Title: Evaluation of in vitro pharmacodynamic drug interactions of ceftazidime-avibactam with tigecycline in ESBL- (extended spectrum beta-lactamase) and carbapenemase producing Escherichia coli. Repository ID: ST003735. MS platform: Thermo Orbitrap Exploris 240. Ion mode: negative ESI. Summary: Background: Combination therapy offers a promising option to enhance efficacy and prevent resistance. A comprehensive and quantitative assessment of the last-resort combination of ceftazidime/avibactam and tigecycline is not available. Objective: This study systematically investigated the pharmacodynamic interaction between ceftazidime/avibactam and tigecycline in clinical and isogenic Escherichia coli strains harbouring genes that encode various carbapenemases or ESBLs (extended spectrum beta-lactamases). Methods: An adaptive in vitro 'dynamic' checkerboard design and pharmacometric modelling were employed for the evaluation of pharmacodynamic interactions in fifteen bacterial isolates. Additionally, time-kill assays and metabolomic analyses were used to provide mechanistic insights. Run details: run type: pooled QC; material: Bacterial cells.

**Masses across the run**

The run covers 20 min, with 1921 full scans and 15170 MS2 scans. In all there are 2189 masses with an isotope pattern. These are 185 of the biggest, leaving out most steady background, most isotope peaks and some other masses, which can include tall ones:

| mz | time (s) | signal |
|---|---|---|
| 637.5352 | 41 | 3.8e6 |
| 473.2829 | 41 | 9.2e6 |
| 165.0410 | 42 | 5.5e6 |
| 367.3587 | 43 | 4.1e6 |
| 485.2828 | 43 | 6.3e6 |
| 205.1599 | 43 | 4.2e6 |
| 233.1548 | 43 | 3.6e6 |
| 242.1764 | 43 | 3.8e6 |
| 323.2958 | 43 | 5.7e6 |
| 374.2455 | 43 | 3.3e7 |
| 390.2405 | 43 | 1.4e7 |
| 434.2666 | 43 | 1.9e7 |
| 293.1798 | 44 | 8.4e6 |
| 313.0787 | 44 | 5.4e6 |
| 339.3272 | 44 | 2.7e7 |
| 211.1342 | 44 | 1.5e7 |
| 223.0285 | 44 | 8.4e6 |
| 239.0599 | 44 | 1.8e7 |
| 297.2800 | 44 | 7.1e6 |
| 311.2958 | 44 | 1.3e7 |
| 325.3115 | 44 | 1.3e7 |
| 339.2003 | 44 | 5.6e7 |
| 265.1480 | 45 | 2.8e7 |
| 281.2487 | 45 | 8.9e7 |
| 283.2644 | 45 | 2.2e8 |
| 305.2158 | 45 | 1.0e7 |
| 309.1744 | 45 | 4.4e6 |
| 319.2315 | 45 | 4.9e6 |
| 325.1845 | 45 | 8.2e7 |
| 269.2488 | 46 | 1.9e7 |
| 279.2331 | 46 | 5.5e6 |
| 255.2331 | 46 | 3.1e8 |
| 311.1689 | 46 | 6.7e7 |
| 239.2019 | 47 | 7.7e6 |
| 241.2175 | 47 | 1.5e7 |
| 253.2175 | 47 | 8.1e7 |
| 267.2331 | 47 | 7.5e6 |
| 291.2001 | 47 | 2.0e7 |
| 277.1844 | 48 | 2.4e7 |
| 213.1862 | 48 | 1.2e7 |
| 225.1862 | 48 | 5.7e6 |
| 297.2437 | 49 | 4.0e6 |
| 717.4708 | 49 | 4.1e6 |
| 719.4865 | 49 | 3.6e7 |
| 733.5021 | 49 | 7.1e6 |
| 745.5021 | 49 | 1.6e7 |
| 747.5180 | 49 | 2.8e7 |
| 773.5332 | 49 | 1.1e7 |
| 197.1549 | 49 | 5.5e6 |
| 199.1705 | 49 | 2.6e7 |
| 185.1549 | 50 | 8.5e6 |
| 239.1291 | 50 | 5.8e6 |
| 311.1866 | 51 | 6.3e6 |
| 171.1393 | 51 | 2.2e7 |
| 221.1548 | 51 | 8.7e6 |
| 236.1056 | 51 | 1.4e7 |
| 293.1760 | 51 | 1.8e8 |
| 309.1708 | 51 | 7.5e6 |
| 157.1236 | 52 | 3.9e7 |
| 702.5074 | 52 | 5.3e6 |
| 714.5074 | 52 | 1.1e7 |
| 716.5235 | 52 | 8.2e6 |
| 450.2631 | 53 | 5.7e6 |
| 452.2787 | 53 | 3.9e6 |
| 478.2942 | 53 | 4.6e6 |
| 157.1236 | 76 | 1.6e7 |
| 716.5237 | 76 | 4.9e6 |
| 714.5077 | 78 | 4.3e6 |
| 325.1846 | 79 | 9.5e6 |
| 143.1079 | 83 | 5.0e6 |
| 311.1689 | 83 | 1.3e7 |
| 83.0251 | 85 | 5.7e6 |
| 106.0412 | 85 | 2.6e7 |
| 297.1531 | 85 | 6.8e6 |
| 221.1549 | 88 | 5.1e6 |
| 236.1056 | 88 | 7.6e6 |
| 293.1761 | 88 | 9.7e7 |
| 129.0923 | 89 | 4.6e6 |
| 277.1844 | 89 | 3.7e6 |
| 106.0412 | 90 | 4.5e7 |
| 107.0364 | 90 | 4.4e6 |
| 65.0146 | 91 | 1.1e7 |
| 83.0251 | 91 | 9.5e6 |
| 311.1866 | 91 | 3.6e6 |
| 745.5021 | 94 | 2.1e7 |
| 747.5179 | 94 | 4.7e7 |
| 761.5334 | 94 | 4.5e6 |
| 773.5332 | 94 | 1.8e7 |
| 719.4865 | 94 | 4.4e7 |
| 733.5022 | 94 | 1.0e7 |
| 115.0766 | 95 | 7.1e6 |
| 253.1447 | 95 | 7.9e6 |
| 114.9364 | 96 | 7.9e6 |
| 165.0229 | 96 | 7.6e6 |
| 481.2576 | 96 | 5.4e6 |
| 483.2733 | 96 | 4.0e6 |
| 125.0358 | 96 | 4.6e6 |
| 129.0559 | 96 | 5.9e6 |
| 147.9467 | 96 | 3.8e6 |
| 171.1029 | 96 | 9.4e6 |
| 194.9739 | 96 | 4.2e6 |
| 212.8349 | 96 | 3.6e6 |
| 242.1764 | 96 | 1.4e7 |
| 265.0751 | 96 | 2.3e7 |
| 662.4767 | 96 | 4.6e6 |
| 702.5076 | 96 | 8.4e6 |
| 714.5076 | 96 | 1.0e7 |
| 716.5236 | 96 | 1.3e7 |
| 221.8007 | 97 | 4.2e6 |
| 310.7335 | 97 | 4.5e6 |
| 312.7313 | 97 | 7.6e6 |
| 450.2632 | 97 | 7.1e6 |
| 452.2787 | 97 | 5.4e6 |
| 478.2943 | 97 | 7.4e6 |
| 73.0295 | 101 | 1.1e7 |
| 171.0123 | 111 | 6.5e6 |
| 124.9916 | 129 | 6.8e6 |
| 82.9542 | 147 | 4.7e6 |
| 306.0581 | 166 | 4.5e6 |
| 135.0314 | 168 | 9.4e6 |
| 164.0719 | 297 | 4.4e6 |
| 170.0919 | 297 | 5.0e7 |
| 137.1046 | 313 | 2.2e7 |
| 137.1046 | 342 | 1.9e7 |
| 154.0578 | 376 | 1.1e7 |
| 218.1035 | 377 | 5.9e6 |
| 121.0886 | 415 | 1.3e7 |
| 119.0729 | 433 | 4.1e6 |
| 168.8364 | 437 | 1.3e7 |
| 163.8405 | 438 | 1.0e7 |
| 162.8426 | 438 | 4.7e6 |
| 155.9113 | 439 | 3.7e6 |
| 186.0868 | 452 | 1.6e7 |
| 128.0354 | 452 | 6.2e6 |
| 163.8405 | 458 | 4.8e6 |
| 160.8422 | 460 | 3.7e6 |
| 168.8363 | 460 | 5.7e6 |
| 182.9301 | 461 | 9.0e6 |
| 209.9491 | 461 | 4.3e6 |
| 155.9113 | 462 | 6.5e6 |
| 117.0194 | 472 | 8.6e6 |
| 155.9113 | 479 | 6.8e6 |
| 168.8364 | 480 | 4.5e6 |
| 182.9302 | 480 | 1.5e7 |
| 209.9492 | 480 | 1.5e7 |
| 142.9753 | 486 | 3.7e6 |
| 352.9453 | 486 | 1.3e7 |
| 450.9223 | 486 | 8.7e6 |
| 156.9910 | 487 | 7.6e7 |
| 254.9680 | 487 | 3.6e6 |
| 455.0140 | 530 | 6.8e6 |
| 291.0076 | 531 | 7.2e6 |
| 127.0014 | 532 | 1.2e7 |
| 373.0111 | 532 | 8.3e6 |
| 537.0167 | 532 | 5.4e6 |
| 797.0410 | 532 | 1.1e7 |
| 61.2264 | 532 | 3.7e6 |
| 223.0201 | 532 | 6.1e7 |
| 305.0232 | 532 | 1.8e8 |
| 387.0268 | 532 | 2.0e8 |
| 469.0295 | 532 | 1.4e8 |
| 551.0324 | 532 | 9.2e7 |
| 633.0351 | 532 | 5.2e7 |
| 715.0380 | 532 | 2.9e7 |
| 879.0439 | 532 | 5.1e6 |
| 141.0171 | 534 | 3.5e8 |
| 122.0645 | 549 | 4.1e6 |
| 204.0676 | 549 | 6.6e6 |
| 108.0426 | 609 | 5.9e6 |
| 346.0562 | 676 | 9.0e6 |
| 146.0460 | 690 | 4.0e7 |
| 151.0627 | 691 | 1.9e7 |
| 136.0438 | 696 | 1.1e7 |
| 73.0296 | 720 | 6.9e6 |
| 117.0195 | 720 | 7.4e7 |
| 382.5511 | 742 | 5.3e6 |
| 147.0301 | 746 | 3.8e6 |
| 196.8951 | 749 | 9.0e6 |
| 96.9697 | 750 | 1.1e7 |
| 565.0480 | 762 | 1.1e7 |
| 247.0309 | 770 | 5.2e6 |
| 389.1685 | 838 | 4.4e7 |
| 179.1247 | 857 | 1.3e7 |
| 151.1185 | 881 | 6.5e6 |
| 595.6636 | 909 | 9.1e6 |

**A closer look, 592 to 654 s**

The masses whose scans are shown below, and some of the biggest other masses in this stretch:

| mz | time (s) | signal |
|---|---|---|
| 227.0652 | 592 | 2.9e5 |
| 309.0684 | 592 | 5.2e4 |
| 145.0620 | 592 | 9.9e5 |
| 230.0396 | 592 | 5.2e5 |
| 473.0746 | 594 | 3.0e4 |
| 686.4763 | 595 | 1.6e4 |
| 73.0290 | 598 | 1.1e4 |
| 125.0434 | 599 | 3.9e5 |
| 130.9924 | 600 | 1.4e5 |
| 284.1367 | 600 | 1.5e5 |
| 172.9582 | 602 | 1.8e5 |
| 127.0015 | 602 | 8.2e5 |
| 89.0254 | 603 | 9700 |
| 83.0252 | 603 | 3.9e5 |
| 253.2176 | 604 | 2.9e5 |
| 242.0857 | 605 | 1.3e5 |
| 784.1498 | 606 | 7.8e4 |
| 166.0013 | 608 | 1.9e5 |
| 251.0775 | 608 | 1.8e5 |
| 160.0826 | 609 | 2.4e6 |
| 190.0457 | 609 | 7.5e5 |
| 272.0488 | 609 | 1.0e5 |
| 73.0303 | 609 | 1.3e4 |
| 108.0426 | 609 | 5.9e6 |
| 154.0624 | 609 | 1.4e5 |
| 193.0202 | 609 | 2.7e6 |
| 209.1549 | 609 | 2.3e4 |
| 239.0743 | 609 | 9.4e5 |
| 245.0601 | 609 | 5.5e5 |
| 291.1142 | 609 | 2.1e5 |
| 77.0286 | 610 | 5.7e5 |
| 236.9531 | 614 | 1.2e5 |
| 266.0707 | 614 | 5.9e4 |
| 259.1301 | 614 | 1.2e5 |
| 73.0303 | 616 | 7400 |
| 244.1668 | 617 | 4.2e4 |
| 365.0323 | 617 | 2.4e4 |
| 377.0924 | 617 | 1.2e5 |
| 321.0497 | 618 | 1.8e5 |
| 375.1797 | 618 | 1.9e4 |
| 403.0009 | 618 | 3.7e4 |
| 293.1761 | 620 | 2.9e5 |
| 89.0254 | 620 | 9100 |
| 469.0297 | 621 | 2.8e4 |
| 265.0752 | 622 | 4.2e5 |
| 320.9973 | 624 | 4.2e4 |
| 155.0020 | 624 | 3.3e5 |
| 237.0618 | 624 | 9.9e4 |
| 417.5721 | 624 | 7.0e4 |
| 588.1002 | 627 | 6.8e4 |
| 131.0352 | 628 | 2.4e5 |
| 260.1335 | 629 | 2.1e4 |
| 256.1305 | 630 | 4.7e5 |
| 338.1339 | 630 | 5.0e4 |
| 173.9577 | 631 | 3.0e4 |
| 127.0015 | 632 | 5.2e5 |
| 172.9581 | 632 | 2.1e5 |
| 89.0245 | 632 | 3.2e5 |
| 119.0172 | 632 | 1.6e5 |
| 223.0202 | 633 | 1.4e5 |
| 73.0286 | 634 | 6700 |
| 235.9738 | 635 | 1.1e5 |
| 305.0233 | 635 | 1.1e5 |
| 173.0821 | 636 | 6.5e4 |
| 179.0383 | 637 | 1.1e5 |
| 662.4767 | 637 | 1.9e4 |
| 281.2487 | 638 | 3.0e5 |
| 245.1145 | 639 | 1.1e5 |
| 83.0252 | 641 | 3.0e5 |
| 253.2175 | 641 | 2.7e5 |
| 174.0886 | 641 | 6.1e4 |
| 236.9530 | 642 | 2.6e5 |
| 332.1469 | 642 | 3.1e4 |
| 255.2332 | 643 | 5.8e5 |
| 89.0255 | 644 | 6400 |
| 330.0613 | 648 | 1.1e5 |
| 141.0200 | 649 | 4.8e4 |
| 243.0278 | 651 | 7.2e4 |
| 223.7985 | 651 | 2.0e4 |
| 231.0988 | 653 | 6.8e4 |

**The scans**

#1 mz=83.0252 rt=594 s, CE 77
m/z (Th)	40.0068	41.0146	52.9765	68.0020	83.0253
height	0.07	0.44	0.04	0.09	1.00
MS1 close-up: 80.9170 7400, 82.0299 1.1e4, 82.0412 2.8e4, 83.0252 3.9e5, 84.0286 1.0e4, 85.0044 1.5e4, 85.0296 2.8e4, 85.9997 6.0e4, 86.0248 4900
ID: Likely formula C3H4N2O ([M-H]-, ion C3H3N2O-). (p = 0.99).
Chance of each structure for C3H4N2O [M-H]-:
N-cyanoacetamide, CC(=O)NC#N: 0.43
something else: 0.57

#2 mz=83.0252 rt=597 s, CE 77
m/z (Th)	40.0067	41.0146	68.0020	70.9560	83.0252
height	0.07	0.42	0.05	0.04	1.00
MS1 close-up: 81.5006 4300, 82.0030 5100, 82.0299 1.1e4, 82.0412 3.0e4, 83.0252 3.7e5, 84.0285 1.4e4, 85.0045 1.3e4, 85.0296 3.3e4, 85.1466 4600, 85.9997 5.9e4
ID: Likely formula C3H4N2O ([M-H]-, ion C3H3N2O-). (p = 0.99).
Chance of each structure for C3H4N2O [M-H]-:
N-cyanoacetamide, CC(=O)NC#N: 0.43
something else: 0.57

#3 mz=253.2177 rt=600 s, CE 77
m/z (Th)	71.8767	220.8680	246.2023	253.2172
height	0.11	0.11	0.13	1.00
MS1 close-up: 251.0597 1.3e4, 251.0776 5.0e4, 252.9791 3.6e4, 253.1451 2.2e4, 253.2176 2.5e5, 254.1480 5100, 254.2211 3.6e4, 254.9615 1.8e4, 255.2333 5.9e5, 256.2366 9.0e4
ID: Composition C16H29O2-; not identified further.

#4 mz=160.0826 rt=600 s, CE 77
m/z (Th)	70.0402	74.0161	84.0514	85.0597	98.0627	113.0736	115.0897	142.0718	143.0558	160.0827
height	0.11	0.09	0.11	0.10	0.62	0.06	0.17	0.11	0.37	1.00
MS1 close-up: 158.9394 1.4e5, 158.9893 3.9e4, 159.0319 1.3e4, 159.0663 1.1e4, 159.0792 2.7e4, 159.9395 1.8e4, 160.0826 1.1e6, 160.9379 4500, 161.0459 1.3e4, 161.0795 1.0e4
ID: Neutral losses: NH3 to 143.0558, H2O to 142.0718.

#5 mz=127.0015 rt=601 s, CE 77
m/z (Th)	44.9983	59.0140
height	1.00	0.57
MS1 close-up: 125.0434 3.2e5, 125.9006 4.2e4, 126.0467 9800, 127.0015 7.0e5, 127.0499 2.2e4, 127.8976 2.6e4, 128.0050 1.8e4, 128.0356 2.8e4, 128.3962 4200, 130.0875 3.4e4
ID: Reads as salt cluster ion (C3H4O4Na-). This scan alone may not settle the call. (p = 0.95)

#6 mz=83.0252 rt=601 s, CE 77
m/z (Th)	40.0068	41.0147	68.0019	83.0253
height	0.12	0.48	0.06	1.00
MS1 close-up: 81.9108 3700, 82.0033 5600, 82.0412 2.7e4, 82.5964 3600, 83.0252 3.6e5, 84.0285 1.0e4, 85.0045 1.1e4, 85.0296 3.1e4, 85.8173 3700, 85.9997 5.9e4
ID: Likely formula C3H4N2O ([M-H]-, ion C3H3N2O-). (p = 0.99).
Chance of each structure for C3H4N2O [M-H]-:
N-cyanoacetamide, CC(=O)NC#N: 0.43
something else: 0.57

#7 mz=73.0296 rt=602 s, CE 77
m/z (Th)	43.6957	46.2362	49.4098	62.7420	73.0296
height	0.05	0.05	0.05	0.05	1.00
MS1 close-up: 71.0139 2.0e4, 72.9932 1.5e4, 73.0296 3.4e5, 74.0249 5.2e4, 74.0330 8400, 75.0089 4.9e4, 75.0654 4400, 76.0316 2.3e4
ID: Composition C3H5O2-; not identified further. This scan alone may not settle the call.

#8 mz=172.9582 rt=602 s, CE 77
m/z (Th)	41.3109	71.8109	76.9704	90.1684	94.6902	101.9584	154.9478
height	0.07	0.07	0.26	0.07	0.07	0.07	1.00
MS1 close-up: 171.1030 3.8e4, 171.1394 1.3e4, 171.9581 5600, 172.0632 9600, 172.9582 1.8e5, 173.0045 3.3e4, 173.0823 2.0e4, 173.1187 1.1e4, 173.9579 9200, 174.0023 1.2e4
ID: Neutral losses: H2O to 154.9478. Composition C2H5O5S2-; not identified further. This scan alone may not settle the call. (p = 0.96)

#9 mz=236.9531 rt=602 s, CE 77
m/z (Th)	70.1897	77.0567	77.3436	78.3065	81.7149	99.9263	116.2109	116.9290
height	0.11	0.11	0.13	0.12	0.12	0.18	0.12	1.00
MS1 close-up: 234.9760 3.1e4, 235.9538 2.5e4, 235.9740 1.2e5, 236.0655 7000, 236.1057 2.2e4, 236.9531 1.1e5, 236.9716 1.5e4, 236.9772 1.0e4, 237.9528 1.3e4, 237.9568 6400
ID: Likely inorganic or metal-containing ion. This scan alone may not settle the call. (p = 0.78)

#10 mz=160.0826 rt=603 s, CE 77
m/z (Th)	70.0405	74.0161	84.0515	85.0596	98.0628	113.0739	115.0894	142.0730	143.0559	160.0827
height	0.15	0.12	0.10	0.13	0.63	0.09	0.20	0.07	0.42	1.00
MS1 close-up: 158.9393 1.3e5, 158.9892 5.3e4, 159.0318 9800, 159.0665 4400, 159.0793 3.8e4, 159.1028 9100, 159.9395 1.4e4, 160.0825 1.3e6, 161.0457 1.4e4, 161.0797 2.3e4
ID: Neutral losses: NH3 to 143.0559, H2O to 142.0730.

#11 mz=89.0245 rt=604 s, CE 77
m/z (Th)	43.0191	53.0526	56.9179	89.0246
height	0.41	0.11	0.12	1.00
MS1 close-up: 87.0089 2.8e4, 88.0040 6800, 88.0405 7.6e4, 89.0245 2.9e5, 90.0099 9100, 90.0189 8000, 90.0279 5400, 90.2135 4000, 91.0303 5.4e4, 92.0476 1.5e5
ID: Composition C3H5O3-; not identified further. (p = 1.00)

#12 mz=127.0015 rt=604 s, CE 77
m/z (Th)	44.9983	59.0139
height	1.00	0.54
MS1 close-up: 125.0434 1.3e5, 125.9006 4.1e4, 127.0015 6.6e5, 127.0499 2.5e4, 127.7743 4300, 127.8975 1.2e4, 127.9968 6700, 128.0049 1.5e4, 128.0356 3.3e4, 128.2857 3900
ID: Reads as salt cluster ion (C3H4O4Na-). (p = 0.97)

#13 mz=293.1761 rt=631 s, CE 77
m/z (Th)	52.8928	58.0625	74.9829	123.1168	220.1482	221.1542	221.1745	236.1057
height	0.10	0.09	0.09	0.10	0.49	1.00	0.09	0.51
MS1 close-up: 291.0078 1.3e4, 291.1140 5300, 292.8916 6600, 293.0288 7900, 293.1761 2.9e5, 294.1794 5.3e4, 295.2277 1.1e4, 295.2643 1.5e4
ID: Composition C17H25O4-; not identified further. This scan alone may not settle the call. (p = 0.98)

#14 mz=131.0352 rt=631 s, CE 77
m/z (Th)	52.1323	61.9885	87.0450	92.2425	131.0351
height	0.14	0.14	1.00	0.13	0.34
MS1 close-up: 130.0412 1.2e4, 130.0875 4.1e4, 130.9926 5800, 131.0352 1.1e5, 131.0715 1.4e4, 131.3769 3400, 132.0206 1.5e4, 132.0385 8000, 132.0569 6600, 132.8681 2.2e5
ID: Neutral losses: CO2 to 87.0450. Composition C5H7O4-; not identified further. (p = 1.00) Likely class: Fatty Acyls.

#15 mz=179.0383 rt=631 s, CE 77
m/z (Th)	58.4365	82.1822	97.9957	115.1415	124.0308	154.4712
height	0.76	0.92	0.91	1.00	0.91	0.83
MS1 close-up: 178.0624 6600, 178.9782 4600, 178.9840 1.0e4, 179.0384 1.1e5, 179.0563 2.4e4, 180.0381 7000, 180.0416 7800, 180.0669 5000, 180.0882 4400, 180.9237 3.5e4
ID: Ion formula probably C6H11O4S-. This scan alone may not settle the call. Some main peaks are unassigned, so the spectrum may be mixed.

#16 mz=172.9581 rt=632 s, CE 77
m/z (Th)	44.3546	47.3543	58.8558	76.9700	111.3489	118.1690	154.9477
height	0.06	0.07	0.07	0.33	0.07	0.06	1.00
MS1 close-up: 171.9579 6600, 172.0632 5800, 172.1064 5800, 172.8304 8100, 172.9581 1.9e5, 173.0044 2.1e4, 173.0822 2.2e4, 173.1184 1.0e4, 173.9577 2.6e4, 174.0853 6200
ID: Neutral losses: H2O to 154.9477. Ion formula probably C2H5O5S2-. This scan alone may not settle the call. (p = 0.70)

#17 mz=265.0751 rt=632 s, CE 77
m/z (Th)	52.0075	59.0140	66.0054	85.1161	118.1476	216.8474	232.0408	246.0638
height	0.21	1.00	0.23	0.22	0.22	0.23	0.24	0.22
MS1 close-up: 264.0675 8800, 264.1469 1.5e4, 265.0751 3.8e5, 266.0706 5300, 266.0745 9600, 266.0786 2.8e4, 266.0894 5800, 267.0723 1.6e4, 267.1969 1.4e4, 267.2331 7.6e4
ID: Ion formula probably C10H17O6S-. This scan alone may not settle the call. Some main peaks are unassigned, so the spectrum may be mixed.

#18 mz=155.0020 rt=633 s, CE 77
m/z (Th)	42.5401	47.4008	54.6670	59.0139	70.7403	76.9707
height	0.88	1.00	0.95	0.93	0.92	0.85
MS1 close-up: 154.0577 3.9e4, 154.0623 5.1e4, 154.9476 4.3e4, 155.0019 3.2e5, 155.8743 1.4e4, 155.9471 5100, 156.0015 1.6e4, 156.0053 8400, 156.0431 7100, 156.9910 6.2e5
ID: Fragment formulas: 76.9707 CHO2S-, 59.0139 C2H3O2-. Ion formula probably C3H7O5S-.

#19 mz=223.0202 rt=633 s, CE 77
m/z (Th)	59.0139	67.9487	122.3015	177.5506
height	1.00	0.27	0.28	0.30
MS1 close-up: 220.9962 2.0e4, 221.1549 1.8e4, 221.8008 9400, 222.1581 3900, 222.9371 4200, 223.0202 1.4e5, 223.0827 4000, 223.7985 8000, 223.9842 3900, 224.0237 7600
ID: Reads as salt cluster ion (C6H9O6Na2-). This scan alone may not settle the call. (p = 0.95)

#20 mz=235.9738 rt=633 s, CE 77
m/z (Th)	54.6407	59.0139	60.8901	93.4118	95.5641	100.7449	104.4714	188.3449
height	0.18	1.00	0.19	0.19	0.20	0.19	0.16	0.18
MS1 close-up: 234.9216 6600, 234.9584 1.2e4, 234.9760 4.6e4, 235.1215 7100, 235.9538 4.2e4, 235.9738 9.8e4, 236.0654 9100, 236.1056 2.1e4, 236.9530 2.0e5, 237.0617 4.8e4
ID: Likely inorganic or metal-containing ion. This scan alone may not settle the call. (p = 0.78)

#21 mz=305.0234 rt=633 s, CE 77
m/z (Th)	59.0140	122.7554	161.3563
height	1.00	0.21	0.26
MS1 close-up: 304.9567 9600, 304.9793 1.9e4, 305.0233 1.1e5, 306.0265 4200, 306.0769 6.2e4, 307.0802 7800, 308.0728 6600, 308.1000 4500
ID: Reads as salt cluster ion (C8H12O8Na3-). This scan alone may not settle the call. (p = 0.95)

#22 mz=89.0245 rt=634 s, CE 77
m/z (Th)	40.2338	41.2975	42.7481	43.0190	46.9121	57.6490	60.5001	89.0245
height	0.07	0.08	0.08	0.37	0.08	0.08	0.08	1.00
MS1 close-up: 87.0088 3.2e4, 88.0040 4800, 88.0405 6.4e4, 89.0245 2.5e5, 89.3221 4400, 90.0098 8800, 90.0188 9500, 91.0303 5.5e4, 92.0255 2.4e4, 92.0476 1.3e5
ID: Neutral losses: CH2O2 to 43.0190. Composition C3H5O3-; not identified further. This scan alone may not settle the call.

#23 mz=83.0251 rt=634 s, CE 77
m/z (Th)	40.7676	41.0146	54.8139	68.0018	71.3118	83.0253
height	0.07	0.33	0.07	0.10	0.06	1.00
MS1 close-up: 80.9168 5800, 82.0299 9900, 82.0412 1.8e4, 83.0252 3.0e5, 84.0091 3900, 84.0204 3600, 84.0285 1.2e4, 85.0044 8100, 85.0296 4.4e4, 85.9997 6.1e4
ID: Neutral losses: C2H2O to 41.0146. Likely formula C3H4N2O ([M-H]-, ion C3H3N2O-). (p = 0.99).
Chance of each structure for C3H4N2O [M-H]-:
N-cyanoacetamide, CC(=O)NC#N: 0.39
something else: 0.61

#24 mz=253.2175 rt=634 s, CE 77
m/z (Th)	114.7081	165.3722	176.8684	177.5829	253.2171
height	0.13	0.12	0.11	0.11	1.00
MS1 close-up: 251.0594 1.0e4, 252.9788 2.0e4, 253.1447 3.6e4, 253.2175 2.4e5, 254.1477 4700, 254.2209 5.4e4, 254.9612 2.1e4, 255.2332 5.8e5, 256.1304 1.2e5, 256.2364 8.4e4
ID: Ion formula probably C16H29O2-. This scan alone may not settle the call.

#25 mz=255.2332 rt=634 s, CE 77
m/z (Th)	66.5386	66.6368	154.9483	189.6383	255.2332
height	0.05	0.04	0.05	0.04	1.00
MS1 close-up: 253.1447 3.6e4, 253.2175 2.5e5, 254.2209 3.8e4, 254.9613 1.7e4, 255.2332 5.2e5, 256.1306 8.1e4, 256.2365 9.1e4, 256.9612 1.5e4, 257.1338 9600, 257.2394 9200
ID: Composition C16H31O2-; not identified further. This scan alone may not settle the call.

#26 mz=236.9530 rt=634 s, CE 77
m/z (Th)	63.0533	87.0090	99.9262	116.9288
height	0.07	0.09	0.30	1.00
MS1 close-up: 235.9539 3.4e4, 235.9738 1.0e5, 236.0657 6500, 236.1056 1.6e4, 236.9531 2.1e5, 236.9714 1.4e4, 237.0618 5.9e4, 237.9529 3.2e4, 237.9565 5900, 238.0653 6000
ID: Likely inorganic or metal-containing ion. This scan alone may not settle the call. (p = 0.78)

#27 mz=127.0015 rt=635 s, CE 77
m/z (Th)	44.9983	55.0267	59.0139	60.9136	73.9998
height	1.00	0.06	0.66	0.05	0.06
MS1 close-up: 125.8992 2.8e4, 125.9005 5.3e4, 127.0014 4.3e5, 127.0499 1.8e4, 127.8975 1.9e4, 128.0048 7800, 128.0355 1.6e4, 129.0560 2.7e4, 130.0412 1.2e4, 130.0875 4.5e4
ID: Reads as salt cluster ion (C3H4O4Na-). This scan alone may not settle the call. (p = 0.95)

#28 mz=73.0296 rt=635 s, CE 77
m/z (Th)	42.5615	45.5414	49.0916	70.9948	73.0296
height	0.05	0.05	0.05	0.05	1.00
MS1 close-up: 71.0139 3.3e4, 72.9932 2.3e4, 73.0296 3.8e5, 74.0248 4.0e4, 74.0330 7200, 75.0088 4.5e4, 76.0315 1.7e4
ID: Composition C3H5O2-; not identified further. This scan alone may not settle the call.

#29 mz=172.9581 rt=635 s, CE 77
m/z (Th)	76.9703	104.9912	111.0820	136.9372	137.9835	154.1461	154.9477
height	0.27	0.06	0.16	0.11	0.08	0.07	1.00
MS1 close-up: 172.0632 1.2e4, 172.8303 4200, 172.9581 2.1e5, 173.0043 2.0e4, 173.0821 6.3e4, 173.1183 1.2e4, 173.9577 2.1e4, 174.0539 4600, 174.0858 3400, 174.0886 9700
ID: Neutral losses: H2O to 154.9477, 2 H2O to 136.9372. Ion formula probably C2H5O5S2-. This scan alone may not settle the call. (p = 0.70)

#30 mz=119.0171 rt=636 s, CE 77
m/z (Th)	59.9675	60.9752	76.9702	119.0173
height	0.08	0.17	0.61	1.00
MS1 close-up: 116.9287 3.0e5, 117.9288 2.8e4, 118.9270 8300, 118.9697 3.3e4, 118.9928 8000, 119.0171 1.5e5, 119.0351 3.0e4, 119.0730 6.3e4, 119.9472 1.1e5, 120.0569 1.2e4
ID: Neutral losses: C3H6 to 76.9702. Ion formula probably C4H7O2S-. (p = 0.51) Likely class: Sulfonyls. The spectrum may be mixed.

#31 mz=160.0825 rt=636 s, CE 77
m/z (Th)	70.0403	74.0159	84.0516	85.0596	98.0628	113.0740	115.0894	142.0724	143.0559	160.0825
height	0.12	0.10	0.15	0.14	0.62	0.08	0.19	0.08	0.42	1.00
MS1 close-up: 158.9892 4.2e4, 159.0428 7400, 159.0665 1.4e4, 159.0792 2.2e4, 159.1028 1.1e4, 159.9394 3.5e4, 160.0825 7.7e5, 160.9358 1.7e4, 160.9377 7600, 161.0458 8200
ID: Neutral losses: NH3 to 143.0559, H2O to 142.0724.

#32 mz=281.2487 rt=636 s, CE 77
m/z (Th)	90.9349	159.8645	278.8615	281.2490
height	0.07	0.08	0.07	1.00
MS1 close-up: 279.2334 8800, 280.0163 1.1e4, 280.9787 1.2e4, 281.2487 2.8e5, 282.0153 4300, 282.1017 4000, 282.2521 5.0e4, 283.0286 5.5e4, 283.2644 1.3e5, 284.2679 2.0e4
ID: Composition C18H33O2-; not identified further.

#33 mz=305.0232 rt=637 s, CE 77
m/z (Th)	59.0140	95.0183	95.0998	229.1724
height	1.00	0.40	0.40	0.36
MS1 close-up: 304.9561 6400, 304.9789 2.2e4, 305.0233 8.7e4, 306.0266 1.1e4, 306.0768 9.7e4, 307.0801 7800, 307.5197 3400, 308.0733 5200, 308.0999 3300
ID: Reads as salt cluster ion (C8H12O8Na3-). This scan alone may not settle the call. (p = 0.95)

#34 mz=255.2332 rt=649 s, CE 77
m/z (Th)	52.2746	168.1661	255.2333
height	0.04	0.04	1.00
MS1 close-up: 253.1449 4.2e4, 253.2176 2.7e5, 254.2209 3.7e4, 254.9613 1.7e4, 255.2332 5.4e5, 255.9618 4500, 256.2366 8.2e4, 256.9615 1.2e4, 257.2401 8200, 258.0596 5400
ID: Composition C16H31O2-; not identified further. This scan alone may not settle the call.

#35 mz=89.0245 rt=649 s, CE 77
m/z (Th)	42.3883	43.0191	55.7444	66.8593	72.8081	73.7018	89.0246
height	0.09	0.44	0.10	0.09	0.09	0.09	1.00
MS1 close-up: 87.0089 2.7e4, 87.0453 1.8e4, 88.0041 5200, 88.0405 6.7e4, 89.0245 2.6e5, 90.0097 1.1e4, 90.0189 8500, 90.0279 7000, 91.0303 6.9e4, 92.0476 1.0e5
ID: Neutral losses: CH2O2 to 43.0191. Composition C3H5O3-; not identified further. This scan alone may not settle the call.

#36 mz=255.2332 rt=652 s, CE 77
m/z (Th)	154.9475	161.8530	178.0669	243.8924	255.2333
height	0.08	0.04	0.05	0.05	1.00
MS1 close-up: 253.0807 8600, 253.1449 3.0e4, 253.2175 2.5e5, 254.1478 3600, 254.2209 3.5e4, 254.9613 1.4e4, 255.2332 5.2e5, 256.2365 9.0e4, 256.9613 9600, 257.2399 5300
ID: Composition C16H31O2-; not identified further.

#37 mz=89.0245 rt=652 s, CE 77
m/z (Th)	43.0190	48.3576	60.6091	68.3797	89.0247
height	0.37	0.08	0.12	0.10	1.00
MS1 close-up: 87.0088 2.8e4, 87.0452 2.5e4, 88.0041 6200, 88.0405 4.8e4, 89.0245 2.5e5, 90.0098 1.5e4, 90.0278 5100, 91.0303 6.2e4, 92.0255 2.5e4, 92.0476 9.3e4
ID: Neutral losses: CH2O2 to 43.0190. Composition C3H5O3-; not identified further. This scan alone may not settle the call. (p = 0.98)

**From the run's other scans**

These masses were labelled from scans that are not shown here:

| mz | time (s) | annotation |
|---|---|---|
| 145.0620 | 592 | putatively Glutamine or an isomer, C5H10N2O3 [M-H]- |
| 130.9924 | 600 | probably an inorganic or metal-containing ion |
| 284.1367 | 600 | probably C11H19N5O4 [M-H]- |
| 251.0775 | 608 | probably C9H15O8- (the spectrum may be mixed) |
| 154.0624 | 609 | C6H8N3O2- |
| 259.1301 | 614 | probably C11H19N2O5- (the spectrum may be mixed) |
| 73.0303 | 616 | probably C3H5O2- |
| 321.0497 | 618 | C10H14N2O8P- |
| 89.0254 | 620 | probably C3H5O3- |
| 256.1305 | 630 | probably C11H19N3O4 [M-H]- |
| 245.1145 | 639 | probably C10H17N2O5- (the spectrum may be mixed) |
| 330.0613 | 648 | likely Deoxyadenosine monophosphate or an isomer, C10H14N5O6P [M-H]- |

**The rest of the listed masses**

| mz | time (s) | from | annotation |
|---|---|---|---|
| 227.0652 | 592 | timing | probably [M-H+CH3COONa]- of the molecule that gives 145.0620 (putatively Glutamine or an isomer) |
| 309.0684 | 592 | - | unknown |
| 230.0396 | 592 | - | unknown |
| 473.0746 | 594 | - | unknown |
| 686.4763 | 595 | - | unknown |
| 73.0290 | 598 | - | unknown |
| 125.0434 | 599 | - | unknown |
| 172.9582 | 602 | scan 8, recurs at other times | probably C2H5O5S2- (perhaps background, or a peak's tail) |
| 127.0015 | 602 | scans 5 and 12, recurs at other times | probably a salt cluster ion (perhaps background, or a peak's tail) |
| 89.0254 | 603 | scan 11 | C3H5O3- |
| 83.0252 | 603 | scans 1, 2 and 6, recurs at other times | probably C3H4N2O [M-H]- (perhaps background, or a peak's tail) |
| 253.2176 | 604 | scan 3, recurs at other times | probably C16H29O2- (perhaps background, or a peak's tail) |
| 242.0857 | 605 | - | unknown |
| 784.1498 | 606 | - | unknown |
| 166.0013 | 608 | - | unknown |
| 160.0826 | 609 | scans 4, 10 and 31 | unknown |
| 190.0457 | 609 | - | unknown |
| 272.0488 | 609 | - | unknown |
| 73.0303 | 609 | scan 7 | probably C3H5O2- |
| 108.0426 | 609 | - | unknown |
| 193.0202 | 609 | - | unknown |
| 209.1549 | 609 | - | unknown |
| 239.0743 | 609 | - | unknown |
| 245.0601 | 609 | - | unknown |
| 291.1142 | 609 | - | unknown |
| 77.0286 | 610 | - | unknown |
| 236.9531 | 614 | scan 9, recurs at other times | probably an inorganic or metal-containing ion (perhaps background, or a peak's tail) |
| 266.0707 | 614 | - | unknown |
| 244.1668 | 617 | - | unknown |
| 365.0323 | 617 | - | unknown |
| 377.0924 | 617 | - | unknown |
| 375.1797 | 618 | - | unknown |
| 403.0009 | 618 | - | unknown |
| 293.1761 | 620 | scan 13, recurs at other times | probably C17H25O4- (perhaps background, or a peak's tail) |
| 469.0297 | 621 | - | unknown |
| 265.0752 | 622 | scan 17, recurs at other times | tentatively C10H17O6S- (the spectrum may be mixed) (perhaps background, or a peak's tail) |
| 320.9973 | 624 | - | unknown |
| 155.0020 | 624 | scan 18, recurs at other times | tentatively C3H7O5S- (perhaps background, or a peak's tail) |
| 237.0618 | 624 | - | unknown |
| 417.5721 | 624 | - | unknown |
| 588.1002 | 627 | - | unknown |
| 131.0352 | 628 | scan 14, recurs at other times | C5H7O4- (perhaps background, or a peak's tail) |
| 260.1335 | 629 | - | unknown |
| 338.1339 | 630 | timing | probably [M-H+CH3COONa]- of the molecule that gives 256.1305 (C11H19N3O4) |
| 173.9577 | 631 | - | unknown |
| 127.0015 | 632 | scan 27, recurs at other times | probably a salt cluster ion (perhaps background, or a peak's tail) |
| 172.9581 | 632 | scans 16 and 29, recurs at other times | tentatively C2H5O5S2- (perhaps background, or a peak's tail) |
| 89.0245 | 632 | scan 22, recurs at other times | probably C3H5O3- (perhaps background, or a peak's tail) |
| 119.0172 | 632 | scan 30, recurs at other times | tentatively C4H7O2S- (the spectrum may be mixed) (perhaps background, or a peak's tail) |
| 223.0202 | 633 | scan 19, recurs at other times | probably a salt cluster ion (perhaps background, or a peak's tail) |
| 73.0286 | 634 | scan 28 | probably C3H5O2- |
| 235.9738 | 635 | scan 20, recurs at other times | probably an inorganic or metal-containing ion (perhaps background, or a peak's tail) |
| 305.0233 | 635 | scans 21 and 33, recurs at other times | probably a salt cluster ion (perhaps background, or a peak's tail) |
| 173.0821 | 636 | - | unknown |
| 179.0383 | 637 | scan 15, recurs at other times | tentatively C6H11O4S- (the spectrum may be mixed) (perhaps background, or a peak's tail) |
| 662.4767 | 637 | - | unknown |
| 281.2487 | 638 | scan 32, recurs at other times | probably C18H33O2- (perhaps background, or a peak's tail) |
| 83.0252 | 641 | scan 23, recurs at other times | probably C3H4N2O [M-H]- (perhaps background, or a peak's tail) |
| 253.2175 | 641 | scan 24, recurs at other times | tentatively C16H29O2- (perhaps background, or a peak's tail) |
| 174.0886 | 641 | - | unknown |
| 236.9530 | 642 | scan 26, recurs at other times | probably an inorganic or metal-containing ion (perhaps background, or a peak's tail) |
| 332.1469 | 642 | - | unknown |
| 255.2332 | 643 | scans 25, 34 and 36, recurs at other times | probably C16H31O2- (perhaps background, or a peak's tail) |
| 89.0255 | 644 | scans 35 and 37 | probably C3H5O3- |
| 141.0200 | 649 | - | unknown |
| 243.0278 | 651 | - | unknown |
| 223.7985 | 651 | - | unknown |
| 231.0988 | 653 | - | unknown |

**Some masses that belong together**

- At 592 s, 2 masses probably come from one molecule, putatively Glutamine or an isomer (C5H10N2O3): 145.0620 [M-H]- and 227.0652 [M-H+CH3COONa]-.
- At 630 s, 2 masses probably come from one molecule, C11H19N3O4: 256.1305 [M-H]- and 338.1339 [M-H+CH3COONa]-.